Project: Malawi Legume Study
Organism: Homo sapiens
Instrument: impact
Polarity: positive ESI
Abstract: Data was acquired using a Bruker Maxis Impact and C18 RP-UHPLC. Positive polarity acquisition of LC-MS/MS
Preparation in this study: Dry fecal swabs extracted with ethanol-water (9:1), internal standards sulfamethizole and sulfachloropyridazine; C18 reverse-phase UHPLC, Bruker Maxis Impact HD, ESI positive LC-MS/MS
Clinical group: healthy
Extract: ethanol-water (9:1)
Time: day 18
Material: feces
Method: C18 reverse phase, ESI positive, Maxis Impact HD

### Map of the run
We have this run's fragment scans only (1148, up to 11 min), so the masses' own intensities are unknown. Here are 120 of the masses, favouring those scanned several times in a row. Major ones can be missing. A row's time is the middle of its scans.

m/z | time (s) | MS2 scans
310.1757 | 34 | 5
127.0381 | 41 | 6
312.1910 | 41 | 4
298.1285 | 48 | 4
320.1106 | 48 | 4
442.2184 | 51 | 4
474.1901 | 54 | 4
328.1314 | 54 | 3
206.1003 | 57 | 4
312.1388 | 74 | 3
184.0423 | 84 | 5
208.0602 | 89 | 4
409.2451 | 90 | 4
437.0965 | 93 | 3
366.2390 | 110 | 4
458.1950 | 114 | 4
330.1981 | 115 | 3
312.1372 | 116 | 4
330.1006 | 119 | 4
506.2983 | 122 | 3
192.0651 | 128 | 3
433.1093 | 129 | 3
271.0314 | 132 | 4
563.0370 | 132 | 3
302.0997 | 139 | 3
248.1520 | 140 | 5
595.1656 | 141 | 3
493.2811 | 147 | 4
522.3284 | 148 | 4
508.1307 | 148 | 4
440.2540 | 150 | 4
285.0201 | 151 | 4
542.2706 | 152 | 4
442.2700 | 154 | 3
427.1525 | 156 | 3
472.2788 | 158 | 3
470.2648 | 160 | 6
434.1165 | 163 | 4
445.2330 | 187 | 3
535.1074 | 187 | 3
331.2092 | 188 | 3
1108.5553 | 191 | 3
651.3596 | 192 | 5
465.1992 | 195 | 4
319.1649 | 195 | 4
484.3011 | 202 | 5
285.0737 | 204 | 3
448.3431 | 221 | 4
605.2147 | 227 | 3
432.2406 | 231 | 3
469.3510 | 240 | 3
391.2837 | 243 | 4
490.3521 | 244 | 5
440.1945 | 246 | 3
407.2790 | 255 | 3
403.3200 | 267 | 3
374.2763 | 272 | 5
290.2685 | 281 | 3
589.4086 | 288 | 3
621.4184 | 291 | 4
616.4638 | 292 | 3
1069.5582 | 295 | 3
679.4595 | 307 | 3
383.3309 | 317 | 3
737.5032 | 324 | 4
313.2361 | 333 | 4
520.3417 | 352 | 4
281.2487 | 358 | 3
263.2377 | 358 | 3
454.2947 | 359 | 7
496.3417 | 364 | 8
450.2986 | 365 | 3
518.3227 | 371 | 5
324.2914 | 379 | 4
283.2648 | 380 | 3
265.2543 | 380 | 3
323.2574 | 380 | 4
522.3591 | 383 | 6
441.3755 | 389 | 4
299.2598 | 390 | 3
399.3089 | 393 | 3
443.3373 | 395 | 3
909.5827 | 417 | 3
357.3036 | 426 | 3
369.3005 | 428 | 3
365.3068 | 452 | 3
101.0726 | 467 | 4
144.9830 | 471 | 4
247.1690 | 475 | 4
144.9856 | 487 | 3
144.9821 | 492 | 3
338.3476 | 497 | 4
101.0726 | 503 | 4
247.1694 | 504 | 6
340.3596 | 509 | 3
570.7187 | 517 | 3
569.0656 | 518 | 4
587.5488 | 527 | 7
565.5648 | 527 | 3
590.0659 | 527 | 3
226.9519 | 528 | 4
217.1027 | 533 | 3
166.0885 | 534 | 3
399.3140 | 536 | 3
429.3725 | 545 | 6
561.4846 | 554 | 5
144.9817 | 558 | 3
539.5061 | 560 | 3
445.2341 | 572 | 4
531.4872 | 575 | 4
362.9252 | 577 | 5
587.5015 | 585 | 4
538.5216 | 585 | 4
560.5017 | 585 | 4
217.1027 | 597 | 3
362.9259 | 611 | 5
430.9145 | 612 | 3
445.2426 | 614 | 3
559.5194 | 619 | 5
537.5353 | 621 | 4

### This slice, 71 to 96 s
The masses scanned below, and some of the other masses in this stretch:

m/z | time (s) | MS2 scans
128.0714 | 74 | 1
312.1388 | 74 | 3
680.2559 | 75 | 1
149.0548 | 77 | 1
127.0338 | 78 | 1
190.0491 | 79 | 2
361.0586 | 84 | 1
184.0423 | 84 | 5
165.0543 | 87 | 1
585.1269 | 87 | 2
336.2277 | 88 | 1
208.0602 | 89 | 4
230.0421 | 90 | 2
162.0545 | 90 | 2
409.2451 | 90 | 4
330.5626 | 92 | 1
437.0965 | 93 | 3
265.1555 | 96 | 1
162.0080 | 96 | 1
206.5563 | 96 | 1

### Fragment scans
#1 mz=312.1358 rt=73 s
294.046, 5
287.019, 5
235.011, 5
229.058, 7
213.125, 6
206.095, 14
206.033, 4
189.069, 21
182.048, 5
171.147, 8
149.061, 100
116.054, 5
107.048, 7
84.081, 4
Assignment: Tentative composition C17H18N3O3+. This scan alone may not settle the call.
Fragment ions: 189.069 C15H9+; 149.061 C9H9O2+; 84.081 C5H10N+

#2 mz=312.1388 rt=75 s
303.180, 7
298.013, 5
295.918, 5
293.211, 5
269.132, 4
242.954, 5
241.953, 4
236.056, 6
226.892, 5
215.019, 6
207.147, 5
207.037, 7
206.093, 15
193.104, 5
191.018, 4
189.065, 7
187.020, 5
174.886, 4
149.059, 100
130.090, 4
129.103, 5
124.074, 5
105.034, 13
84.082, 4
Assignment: Ion C14H22N3O3S+, likely [M+H]+ of C14H21N3O3S; structure open. This scan alone may not settle the call.
Fragment ions: 269.132 C13H21N2O2S+; 206.093 C10H12N3O2+; 193.104 C12H17S+; 189.065 C10H9N2O2+; 187.020 C11H7OS+; 149.059 C9H9O2+; 129.103 C6H13N2O+; 105.034 C7H5O+; 84.082 C5H10N+

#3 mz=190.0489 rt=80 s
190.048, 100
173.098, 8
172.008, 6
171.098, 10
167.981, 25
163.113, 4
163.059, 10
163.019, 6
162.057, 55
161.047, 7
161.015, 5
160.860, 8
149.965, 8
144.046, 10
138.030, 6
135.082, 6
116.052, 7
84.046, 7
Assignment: Tentative composition C10H8NO3+.

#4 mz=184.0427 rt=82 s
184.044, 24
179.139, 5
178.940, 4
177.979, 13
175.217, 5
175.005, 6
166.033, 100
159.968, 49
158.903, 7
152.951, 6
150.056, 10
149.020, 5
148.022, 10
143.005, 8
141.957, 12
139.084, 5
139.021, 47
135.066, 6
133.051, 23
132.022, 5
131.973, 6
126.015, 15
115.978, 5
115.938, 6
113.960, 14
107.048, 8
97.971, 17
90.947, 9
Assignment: Ion C8H10NO2S+, likely [M+H]+ of C8H9NO2S; structure open. This scan alone may not settle the call.
Fragment ions: 184.044 C8H10NO2S+ precursor; 166.033 C8H8NOS+; 150.056 C8H8NO2+; 148.022 C8H6NS+; 139.021 C7H7OS+; 107.048 C7H7O+

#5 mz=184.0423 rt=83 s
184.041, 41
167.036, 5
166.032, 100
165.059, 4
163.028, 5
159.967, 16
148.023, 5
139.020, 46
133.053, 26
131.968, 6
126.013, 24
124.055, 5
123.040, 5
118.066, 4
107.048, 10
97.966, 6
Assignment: Composition C8H10NO2S+; not identified further.
Fragment ions: 184.041 C8H10NO2S+ precursor; 166.032 C8H8NOS+; 148.023 C8H6NS+; 139.020 C7H7OS+; 118.066 C8H8N+; 107.048 C7H7O+

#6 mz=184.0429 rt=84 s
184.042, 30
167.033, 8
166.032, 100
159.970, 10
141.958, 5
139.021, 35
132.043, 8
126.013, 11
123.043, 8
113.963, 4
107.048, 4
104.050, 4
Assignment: Composition C8H10NO2S+; not identified further.
Fragment ions: 184.042 C8H10NO2S+ precursor; 166.032 C8H8NOS+; 139.021 C7H7OS+; 123.043 C7H7O2+; 113.963 C3NO2S+; 107.048 C7H7O+; 104.050 C7H6N+

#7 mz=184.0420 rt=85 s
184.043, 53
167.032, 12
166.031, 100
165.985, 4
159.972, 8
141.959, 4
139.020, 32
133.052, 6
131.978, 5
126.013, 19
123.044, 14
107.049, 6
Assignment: Tentative composition C8H10NO2S+. This scan alone may not settle the call.

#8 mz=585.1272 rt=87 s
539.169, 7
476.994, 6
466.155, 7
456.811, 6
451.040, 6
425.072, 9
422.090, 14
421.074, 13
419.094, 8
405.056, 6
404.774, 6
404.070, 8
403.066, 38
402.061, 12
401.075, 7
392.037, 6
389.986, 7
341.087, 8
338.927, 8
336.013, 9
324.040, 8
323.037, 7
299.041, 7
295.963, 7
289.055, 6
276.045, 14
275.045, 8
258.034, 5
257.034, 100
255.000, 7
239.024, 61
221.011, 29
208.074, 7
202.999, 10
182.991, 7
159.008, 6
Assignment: Formula candidates: C25H29O14S+, score 0.38. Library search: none.

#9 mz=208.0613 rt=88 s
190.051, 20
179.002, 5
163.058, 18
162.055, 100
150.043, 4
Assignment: Ion C10H10NO4+, likely [M+H]+ of C10H9NO4; structure open. This scan alone may not settle the call.
Fragment ions: 190.051 C10H8NO3+; 162.055 C9H8NO2+
Chance of each structure for C10H9NO4 [M+H]+: 2-(6-hydroxy-2-oxo-1,3-dihydroindol-3-yl)acetic acid, O=C(O)CC1C(=O)Nc2cc(O)ccc21, p=14%; 2-(5-hydroxy-2-oxo-1,3-dihydroindol-3-yl)acetic acid, O=C(O)CC1C(=O)Nc2ccc(O)cc21 (in silico), p=5%; not listed, p=81%

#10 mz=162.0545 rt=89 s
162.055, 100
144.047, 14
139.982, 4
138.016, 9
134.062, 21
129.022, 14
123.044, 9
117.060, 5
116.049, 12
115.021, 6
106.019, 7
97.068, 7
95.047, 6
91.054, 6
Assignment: Composition C9H8NO2+; not identified further. Possibly formed in the source.

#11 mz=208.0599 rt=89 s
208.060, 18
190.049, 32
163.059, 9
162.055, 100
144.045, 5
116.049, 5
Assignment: Composition C10H10NO4+; not identified further.
Fragment ions: 208.060 C10H10NO4+ precursor; 190.049 C10H8NO3+; 162.055 C9H8NO2+; 144.045 C9H6NO+; 116.049 C8H6N+

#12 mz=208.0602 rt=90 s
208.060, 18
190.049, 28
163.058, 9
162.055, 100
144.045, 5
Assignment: Composition C10H10NO4+; not identified further.
Fragment ions: 208.060 C10H10NO4+ precursor; 190.049 C10H8NO3+; 162.055 C9H8NO2+; 144.045 C9H6NO+

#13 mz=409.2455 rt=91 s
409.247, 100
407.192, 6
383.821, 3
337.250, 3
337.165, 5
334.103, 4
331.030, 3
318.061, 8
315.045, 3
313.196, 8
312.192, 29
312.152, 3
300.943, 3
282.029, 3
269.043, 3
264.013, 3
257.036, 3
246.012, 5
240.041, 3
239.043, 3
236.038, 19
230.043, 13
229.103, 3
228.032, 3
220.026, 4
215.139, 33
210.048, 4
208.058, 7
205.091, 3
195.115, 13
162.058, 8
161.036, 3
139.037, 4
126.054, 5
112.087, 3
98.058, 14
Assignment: Ion C20H33N4O5+, likely [M+H]+ of C20H32N4O5; structure open. This scan alone may not settle the call.
Fragment ions: 409.247 C20H33N4O5+ precursor; 337.250 C19H33N2O3+; 312.192 C15H26N3O4+; 220.026 C10H6NO5+; 215.139 C10H19N2O3+; 161.036 C8H5N2O2+; 126.054 C6H8NO2+; 112.087 C5H10N3+
Chance of each structure for C20H32N4O5 [M+H]+: CC(C)C(NC(=O)C1CCCN1C(=O)C1CCCN1C(=O)C1CCCN1)C(=O)O (in silico), p=17%; not listed, p=83%

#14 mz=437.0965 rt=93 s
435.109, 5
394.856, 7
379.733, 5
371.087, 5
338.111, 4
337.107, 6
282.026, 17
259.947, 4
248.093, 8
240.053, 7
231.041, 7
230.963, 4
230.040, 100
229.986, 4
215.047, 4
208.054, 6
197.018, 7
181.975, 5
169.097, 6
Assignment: Comes out with scan 9, and together they fit one molecule, C10H9NO4, as [M+H]+ there and [2M+Na]+ here. So this ion is probably C20H18N2NaO8+.
Fragment ions: 337.107 C18H18NaO5+; 282.026 C11H8NO8+; 248.093 C13H14NO4+; 197.018 C5H6N2NaO5+; 169.097 C8H13N2O2+

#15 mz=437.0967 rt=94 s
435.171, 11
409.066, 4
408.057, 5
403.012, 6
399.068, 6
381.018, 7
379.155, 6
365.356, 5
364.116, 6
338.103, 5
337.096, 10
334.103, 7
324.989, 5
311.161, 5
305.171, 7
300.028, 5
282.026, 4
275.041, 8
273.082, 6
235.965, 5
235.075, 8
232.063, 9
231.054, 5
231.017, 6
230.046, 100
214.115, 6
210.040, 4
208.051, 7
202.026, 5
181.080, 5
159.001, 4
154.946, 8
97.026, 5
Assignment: Elutes with scan 9, and the two masses fit one molecule, C10H9NO4, as [M+H]+ there and [2M+Na]+ here. The ion is then C20H18N2NaO8+.
Fragment ions: 409.066 C18H14N2NaO8+; 338.103 C19H16NO5+; 334.103 C18H17NNaO4+; 282.026 C11H8NO8+; 230.046 C12H8NO4+; 210.040 C9H8NO5+; 159.001 C2H4N2NaO5+; 97.026 C3H6NaO2+

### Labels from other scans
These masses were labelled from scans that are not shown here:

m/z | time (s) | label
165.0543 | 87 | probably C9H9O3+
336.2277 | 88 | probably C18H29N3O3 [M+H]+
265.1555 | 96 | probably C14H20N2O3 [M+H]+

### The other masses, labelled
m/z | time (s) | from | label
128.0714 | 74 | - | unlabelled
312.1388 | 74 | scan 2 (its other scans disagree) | probably C14H21N3O3S [M+H]+
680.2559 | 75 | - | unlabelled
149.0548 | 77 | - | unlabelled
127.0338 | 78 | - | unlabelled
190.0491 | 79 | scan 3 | tentatively C10H8NO3+
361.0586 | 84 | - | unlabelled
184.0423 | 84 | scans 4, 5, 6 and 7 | probably C8H9NO2S [M+H]+
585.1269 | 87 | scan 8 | unlabelled
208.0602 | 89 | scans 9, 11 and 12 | probably C10H9NO4 [M+H]+
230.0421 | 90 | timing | probably [M+Na]+ of the molecule that gives 208.0602 (C10H9NO4)
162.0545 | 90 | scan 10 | probably C9H8NO2+
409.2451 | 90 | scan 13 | probably C20H32N4O5 [M+H]+
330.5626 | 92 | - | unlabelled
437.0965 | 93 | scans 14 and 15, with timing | probably [2M+Na]+ of the molecule that gives 208.0602 (C10H9NO4)
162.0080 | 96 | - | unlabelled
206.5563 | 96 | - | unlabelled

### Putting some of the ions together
- At 89 s, 3 masses probably come from one molecule, C10H9NO4: 208.0602 [M+H]+, 230.0421 [M+Na]+ and 437.0965 [2M+Na]+.